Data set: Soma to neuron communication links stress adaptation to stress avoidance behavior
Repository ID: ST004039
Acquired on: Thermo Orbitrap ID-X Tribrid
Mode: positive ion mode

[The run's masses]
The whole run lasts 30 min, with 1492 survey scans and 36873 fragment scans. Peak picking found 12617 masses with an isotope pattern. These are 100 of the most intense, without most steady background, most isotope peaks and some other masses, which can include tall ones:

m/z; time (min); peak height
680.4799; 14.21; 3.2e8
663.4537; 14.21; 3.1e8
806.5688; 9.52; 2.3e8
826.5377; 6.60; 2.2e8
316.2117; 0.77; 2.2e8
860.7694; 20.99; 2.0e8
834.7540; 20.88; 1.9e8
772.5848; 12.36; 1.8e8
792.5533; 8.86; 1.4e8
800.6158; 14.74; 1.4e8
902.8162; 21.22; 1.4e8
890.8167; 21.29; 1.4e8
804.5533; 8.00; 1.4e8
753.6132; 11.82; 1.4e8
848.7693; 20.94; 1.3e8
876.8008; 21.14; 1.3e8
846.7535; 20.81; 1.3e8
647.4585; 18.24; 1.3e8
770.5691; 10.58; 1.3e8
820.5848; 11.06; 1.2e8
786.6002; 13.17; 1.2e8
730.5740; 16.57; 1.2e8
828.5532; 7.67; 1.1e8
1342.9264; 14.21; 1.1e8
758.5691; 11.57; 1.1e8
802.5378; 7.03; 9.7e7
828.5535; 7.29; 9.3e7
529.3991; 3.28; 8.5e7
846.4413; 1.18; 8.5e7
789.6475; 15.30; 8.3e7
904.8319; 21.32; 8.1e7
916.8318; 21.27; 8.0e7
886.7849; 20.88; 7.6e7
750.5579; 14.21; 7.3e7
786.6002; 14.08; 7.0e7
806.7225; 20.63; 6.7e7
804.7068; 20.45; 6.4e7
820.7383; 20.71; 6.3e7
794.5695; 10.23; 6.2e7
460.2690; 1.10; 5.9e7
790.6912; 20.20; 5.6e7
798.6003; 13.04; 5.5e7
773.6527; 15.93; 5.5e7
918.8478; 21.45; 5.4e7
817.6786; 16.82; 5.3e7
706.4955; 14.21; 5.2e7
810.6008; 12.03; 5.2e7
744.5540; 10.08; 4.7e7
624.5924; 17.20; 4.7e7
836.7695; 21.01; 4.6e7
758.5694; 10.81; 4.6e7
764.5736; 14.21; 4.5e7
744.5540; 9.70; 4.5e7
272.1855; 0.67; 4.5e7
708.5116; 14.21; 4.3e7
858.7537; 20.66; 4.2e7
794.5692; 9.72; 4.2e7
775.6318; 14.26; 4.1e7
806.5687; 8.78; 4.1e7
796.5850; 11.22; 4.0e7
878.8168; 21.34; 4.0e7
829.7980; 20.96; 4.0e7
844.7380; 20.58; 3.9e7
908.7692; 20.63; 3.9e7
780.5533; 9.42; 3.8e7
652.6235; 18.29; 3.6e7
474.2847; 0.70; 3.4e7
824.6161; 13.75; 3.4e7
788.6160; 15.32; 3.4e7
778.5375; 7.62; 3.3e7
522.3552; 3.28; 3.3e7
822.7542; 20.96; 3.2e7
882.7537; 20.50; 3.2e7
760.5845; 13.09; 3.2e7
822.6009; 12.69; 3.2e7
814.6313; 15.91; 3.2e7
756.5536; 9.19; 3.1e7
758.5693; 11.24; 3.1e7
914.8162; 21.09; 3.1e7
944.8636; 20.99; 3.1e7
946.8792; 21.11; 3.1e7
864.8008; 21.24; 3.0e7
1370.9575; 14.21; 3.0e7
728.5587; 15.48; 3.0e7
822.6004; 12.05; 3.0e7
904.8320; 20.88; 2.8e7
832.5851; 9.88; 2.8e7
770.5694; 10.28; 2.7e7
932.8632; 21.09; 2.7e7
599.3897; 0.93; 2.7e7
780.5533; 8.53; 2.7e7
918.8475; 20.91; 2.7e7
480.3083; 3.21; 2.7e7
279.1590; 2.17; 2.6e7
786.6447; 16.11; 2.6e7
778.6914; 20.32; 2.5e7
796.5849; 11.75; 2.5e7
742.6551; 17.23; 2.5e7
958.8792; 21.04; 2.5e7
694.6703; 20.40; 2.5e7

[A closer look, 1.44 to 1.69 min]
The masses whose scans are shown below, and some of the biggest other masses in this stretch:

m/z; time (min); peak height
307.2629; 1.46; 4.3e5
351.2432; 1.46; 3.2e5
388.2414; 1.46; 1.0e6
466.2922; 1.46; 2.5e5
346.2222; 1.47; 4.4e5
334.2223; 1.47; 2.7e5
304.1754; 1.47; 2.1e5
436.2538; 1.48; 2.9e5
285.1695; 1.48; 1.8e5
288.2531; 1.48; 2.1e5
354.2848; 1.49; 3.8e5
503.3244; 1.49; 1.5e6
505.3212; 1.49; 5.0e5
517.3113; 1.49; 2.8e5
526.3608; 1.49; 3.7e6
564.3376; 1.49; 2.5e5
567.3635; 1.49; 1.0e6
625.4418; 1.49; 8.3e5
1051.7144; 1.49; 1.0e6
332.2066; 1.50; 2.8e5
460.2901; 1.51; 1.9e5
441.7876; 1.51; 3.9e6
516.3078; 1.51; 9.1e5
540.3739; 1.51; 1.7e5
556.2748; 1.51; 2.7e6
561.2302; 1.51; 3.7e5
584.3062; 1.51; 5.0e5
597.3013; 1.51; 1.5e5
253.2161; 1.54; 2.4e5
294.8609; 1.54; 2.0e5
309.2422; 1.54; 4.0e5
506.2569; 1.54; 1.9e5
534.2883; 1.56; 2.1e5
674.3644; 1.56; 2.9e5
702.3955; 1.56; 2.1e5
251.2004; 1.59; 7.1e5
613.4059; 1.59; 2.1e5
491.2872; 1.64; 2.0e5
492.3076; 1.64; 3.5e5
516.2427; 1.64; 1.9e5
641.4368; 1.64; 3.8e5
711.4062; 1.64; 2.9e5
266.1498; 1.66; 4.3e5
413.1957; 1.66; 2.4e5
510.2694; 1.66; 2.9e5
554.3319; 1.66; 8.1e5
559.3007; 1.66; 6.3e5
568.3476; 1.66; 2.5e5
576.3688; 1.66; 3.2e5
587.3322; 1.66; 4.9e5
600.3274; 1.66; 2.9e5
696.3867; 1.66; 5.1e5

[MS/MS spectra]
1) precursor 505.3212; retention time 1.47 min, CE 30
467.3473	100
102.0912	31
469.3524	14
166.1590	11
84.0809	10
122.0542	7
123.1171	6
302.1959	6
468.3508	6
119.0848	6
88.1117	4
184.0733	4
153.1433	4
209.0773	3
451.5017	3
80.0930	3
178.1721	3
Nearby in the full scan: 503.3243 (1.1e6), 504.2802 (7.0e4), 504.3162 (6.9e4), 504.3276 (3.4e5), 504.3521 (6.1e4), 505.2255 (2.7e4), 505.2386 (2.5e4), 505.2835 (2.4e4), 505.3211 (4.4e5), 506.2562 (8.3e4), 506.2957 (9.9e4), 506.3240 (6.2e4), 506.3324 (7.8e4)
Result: Low-mass fragments fit 166.1590 C11H20N+, 119.0848 C9H11+, 102.0912 C5H12NO+, 84.0809 C5H10N+. No confident formula. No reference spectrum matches.

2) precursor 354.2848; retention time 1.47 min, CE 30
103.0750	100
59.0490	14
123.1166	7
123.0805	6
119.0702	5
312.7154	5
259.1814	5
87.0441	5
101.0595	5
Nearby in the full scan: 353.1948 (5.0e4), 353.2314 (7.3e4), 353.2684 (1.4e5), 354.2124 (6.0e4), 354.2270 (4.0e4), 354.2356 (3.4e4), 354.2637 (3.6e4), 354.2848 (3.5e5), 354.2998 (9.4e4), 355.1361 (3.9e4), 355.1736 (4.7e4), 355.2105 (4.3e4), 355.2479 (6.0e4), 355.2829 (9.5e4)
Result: C17H40NO6+; most likely C17H36O6 as [M+NH4]+. No structure assigned. Class: Organooxygen compounds.
Fragment ions:
- m/z 59.0490 C3H7O+
- m/z 87.0441 C4H7O2+
- m/z 101.0595 C5H9O2+
- m/z 103.0750 C5H11O2+
- m/z 119.0702 C5H11O3+
- m/z 123.0805 C8H11O+
- m/z 123.1166 C9H15+
Ranked candidates for C17H36O6 [M+NH4]+:
- CCCCOCCOCCOCOCCOCCOCCCC, p=42%
- something else, p=58%

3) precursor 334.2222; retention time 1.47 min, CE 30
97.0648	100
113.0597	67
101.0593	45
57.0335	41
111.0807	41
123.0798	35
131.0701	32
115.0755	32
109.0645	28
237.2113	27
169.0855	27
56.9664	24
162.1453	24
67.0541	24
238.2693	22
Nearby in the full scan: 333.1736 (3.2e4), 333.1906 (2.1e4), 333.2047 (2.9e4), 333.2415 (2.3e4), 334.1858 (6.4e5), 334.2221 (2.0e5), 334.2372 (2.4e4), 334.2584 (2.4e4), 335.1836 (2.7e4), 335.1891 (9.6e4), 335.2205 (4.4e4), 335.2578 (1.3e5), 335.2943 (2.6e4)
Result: C16H32NO6+; most likely C16H28O6 as [M+NH4]+. No structure assigned. The spectrum may be mixed.
Fragment ions:
- m/z 57.0335 C3H5O+
- m/z 67.0541 C5H7+
- m/z 97.0648 C6H9O+
- m/z 101.0593 C5H9O2+
- m/z 109.0645 C7H9O+
- m/z 111.0807 C7H11O+
- m/z 113.0597 C6H9O2+
- m/z 115.0755 C6H11O2+
- m/z 123.0798 C8H11O+
- m/z 131.0701 C6H11O3+
- m/z 169.0855 C9H13O3+

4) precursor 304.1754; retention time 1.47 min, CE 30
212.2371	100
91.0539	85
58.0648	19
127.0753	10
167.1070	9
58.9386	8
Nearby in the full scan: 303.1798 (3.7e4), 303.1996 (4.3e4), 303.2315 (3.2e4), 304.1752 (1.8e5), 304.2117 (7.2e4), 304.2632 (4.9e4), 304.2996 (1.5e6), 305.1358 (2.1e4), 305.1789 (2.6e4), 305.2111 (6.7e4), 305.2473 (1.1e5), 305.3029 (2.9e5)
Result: Best ion formula, uncertain: C14H26NO6+. The spectrum may be mixed.
Fragment ions:
- m/z 91.0539 C7H7+
- m/z 127.0753 C7H11O2+
- m/z 167.1070 C10H15O2+
Ranked candidates for C14H22O6 [M+NH4]+:
- C=C(C)C(=O)OCCOCCOCCOC(=O)C(=C)C, p=39%
- something else, p=61%

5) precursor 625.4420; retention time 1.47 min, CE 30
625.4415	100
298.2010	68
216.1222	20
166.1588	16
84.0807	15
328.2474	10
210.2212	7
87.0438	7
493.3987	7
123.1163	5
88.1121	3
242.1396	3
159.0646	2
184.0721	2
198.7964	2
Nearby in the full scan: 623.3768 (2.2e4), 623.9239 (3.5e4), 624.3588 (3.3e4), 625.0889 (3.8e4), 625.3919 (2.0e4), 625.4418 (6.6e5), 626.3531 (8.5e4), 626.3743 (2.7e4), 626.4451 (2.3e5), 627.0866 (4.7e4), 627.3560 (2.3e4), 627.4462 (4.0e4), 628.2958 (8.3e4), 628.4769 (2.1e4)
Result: Mass differences fit C5H8O4 to 493.3987. Ranked ion formulas (unconfirmed): C34H61N2O8+, score 0.88. Under C34H61N2O8+: assigned ions: 493.3987 C29H53N2O4+, 328.2474 C18H34NO4+, 298.2010 C16H28NO4+, 216.1222 C10H18NO4+, 210.2212 C14H28N+, 166.1588 C11H20N+, 123.1163 C9H15+, 88.1121 C5H14N+, 87.0438 C4H7O2+, 84.0807 C5H10N+. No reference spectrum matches.

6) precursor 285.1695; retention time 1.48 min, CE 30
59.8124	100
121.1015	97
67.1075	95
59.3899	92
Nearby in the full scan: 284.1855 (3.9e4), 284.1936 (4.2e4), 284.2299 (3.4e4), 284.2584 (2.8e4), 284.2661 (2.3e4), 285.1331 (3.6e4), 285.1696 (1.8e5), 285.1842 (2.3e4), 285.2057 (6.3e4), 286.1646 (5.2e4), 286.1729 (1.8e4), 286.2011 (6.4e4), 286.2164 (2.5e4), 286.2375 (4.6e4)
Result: The ion is C15H25O5+. This ion alone may not settle the call. Much of the strong signal is not assigned to this ion.

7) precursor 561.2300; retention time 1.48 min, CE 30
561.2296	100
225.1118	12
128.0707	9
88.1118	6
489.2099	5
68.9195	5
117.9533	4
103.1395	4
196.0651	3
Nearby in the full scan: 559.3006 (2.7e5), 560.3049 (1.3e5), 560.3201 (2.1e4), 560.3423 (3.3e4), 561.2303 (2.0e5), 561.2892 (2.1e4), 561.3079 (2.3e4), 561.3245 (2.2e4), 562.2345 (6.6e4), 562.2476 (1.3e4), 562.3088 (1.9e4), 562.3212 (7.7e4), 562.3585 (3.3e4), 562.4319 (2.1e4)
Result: Best ion formula, uncertain: C27H38NaO11+. This ion alone may not settle the call.

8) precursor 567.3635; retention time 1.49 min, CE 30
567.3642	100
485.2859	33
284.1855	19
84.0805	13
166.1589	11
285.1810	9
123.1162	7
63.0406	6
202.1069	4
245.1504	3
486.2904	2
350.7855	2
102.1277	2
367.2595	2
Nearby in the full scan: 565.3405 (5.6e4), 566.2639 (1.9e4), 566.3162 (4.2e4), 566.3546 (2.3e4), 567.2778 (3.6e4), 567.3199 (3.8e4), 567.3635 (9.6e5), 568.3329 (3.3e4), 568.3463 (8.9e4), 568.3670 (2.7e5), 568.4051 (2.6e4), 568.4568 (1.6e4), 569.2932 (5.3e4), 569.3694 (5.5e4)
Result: Best ion formula, uncertain: C30H51N2O8+. A better scan would help confirm this.
Fragment ions:
- m/z 84.0805 C5H10N+
- m/z 102.1277 C6H16N+
- m/z 123.1162 C9H15+
- m/z 166.1589 C11H20N+
- m/z 202.1069 C9H16NO4+
- m/z 284.1855 C15H26NO4+
- m/z 285.1810 C14H25N2O4+
- m/z 367.2595 C20H35N2O4+
- m/z 485.2859 C24H41N2O8+ loss of C6H10
- m/z 567.3642 precursor

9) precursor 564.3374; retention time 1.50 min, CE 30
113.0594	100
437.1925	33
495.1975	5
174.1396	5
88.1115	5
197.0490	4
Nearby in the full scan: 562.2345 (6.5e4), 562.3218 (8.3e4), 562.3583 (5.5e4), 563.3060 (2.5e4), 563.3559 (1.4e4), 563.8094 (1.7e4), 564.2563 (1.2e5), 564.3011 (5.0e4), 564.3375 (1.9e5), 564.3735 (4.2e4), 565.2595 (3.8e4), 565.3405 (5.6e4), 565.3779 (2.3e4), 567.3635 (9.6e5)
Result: Best ion formula, uncertain: C27H50NO11+. A better scan would help confirm this. The spectrum may be mixed.
Fragment ions:
- m/z 88.1115 C5H14N+
- m/z 113.0594 C6H9O2+

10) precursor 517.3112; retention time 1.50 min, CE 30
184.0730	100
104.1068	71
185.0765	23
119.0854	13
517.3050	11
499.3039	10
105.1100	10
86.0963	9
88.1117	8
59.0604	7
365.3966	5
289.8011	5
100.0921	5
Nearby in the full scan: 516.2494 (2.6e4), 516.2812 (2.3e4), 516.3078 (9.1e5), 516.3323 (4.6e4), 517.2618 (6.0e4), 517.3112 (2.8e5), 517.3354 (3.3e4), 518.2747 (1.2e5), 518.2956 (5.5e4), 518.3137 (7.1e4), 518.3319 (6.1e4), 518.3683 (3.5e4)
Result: Tentatively the lipid LPC 18:4 (C26H46NO7P, [M+H]+). What was isolated is the M+1 isotope of that ion.

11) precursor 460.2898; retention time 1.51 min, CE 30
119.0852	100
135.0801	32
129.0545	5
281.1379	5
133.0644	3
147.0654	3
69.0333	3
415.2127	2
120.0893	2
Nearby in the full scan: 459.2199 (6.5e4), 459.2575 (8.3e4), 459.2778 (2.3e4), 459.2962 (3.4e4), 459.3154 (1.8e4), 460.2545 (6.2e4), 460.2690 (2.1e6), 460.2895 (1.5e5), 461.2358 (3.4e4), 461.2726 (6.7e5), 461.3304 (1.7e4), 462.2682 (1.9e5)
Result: Ranked ion formulas (unconfirmed): C23H42NO8+, score 0.62. The first would be C23H38O8 as [M+NH4]+. Under C23H42NO8+: assigned product ions: 135.0801 C9H11O+, 129.0545 C6H9O3+, 119.0852 C9H11+. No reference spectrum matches. The spectrum may be mixed.

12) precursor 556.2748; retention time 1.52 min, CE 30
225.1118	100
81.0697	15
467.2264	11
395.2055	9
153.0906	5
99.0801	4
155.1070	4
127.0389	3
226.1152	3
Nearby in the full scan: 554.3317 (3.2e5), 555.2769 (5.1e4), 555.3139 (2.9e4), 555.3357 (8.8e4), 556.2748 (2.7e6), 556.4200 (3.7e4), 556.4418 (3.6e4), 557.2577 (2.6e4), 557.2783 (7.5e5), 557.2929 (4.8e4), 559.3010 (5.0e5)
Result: C27H42NO11+; most likely C27H38O11 as [M+NH4]+. No structure assigned. Class: Carboxylic acids and derivatives.
Fragment ions:
- m/z 81.0697 C6H9+
- m/z 153.0906 C9H13O2+
- m/z 225.1118 C12H17O4+
- m/z 395.2055 C21H31O7+
- m/z 467.2264 C24H35O9+ loss of C3H7NO2
Ranked candidates for C27H38O11 [M+NH4]+:
- C=CC(=O)OCC(CC)(COCCC(=O)OCC(CC)(COC(=O)C=C)COC(=O)C=C)COC(=O)C=C, p=46%
- C=CC(=O)OCCC(=O)OCC(CC)(COCC(CC)(COC(=O)C=C)COC(=O)C=C)COC(=O)C=C (in silico), p=4%
- something else, p=50%

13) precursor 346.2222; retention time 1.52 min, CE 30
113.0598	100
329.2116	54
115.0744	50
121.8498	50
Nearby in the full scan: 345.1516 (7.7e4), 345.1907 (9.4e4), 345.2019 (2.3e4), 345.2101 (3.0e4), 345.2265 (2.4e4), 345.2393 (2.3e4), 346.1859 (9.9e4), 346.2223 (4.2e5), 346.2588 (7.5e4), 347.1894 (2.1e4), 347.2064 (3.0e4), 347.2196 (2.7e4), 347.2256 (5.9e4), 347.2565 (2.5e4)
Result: Best ion formula, uncertain: C17H32NO6+.
Fragment ions:
- m/z 113.0598 C6H9O2+
- m/z 115.0744 C6H11O2+

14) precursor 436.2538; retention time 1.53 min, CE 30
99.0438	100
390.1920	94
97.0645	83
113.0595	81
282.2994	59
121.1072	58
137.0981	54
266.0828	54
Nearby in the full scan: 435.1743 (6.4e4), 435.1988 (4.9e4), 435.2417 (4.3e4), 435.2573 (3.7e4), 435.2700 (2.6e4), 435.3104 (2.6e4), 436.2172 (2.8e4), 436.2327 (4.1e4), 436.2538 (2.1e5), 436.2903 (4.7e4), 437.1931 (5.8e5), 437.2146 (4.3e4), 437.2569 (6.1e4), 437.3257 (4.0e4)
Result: Best ion formula, uncertain: C20H38NO9+. This spectrum alone may not be enough to confirm it.

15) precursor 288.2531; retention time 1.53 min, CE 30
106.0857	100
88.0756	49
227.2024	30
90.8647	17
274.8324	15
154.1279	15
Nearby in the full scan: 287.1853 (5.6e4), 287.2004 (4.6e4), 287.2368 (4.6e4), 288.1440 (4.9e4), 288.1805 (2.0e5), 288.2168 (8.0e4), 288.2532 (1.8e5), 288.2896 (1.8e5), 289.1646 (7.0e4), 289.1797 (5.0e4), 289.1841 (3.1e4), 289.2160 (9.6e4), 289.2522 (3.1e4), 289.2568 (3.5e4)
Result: Tentatively Lauryl diethanolamide, CCCCCCCCCCCC(=O)N(CCO)CCO or a related isomer (C16H33NO3, [M+H]+). A better scan would help confirm this. The spectrum may be mixed.
Fragment ions:
- m/z 88.0756 C4H10NO+
- m/z 106.0857 C4H12NO2+
Ranked candidates for C16H33NO3 [M+H]+:
- Lauryl diethanolamide, CCCCCCCCCCCC(=O)N(CCO)CCO, p=29%
- something else, p=71%

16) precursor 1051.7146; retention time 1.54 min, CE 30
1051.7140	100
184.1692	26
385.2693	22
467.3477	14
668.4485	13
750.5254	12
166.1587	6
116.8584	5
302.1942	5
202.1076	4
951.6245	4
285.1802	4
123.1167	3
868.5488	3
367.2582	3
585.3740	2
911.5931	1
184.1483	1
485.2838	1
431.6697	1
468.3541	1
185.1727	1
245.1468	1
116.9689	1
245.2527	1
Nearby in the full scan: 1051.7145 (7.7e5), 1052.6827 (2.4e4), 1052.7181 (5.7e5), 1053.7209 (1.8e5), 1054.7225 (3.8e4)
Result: Low-mass fragments fit 166.1587 C11H20N+, 123.1167 C9H15+. No confident formula. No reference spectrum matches.

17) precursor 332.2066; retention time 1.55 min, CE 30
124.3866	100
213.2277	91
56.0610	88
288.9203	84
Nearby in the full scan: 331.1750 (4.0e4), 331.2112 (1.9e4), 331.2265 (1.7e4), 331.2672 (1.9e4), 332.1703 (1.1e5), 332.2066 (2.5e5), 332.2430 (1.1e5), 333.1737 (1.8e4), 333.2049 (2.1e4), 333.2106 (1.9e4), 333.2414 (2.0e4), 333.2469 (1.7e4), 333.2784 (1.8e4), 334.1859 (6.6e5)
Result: Best ion formula, uncertain: C16H30NO6+. A better scan would help confirm this. Much of the strong signal is not assigned to this ion.

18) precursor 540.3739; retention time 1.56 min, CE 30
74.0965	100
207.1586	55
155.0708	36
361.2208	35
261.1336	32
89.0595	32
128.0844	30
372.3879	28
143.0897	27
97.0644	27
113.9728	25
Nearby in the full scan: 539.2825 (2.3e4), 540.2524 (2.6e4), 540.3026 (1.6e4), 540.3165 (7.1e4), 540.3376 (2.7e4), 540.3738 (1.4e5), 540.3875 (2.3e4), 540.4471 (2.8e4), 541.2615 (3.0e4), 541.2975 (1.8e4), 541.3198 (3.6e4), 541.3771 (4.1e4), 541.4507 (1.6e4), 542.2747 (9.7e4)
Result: Best ion formula, uncertain: C26H54NO10+. The spectrum may be mixed.
Fragment ions:
- m/z 89.0595 C4H9O2+
- m/z 97.0644 C6H9O+
- m/z 155.0708 C8H11O3+
- m/z 207.1586 C10H23O4+
- m/z 261.1336 C12H21O6+

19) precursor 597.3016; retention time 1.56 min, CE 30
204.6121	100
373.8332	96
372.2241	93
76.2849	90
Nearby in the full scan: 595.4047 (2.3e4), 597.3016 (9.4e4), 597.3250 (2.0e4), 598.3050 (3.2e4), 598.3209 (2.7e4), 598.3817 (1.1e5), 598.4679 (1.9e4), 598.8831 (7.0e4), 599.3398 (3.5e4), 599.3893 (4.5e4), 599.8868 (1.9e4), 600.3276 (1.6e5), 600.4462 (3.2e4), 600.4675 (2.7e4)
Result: Best ion formula, uncertain: C29H45N2O11+. This ion alone may not settle the call. Much of the strong signal is not assigned to this ion.

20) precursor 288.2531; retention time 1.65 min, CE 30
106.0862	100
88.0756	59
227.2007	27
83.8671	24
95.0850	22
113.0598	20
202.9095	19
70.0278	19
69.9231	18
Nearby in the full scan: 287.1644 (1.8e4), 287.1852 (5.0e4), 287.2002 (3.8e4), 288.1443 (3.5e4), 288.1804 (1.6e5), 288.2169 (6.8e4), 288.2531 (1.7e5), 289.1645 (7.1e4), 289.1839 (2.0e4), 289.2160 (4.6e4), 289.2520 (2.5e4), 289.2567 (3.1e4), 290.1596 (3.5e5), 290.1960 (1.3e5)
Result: Lauryl diethanolamide, CCCCCCCCCCCC(=O)N(CCO)CCO or a close isomer (C16H33NO3, [M+H]+). Class: Fatty Acyls.
Fragment ions:
- m/z 70.0278 C3H4NO+
- m/z 88.0756 C4H10NO+
- m/z 95.0850 C7H11+
- m/z 106.0862 C4H12NO2+
- m/z 113.0598 C6H9O2+
- m/z 227.2007 C14H27O2+ loss of C2H7NO
Ranked candidates for C16H33NO3 [M+H]+:
- Lauryl diethanolamide, CCCCCCCCCCCC(=O)N(CCO)CCO, p=15%
- something else, p=85%

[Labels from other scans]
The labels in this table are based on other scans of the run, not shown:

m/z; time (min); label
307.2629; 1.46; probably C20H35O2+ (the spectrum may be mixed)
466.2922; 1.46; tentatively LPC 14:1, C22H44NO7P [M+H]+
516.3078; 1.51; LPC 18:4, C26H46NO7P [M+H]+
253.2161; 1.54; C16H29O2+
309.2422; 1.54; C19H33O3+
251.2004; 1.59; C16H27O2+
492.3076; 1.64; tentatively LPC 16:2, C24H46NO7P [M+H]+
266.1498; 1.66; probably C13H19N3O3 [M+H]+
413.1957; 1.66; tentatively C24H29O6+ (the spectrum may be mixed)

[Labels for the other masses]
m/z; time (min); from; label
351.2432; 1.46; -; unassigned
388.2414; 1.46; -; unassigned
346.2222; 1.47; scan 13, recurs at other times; tentatively C17H32NO6+ (perhaps background, or a peak's tail)
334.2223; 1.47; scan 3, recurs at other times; probably C16H28O6 [M+NH4]+ (the spectrum may be mixed) (perhaps background, or a peak's tail)
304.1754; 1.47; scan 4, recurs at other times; tentatively C14H26NO6+ (the spectrum may be mixed) (perhaps background, or a peak's tail)
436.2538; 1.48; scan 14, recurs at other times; tentatively C20H38NO9+ (perhaps background, or a peak's tail)
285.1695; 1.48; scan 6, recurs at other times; probably C15H25O5+ (the spectrum may be mixed) (perhaps background, or a peak's tail)
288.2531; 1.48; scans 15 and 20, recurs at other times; Lauryl diethanolamide or an isomer, C16H33NO3 [M+H]+, usually a lab contaminant (perhaps background, or a peak's tail)
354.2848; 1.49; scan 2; probably C17H36O6 [M+NH4]+
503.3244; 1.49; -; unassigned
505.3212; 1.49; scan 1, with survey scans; probably an isotope peak of 503.3244
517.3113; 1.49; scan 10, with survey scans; probably an isotope peak of 516.3078
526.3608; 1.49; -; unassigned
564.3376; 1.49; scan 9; tentatively C27H50NO11+ (the spectrum may be mixed)
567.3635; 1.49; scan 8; tentatively C30H51N2O8+
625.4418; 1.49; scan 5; unassigned
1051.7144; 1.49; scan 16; unassigned
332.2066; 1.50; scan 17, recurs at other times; tentatively C16H30NO6+ (the spectrum may be mixed) (perhaps background, or a peak's tail)
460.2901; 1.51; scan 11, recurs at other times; unassigned (perhaps background, or a peak's tail)
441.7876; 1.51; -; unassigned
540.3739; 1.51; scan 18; tentatively C26H54NO10+ (the spectrum may be mixed)
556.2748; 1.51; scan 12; probably C27H38O11 [M+NH4]+
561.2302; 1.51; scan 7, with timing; probably [M+Na]+ of the molecule that gives 556.2748 (C27H38O11)
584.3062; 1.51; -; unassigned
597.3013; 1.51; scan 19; tentatively C29H45N2O11+ (the spectrum may be mixed)
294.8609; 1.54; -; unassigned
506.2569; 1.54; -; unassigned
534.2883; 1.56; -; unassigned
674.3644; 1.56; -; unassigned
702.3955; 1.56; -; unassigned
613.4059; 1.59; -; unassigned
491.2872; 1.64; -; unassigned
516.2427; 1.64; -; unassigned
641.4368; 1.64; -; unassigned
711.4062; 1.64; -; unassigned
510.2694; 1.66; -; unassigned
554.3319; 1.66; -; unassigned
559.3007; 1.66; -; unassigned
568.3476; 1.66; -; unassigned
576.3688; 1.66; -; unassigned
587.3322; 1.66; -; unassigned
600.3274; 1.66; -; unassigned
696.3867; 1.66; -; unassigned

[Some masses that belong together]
- At 1.51 min, 2 masses probably come from one molecule, C27H38O11: 556.2748 [M+NH4]+ and 561.2302 [M+Na]+.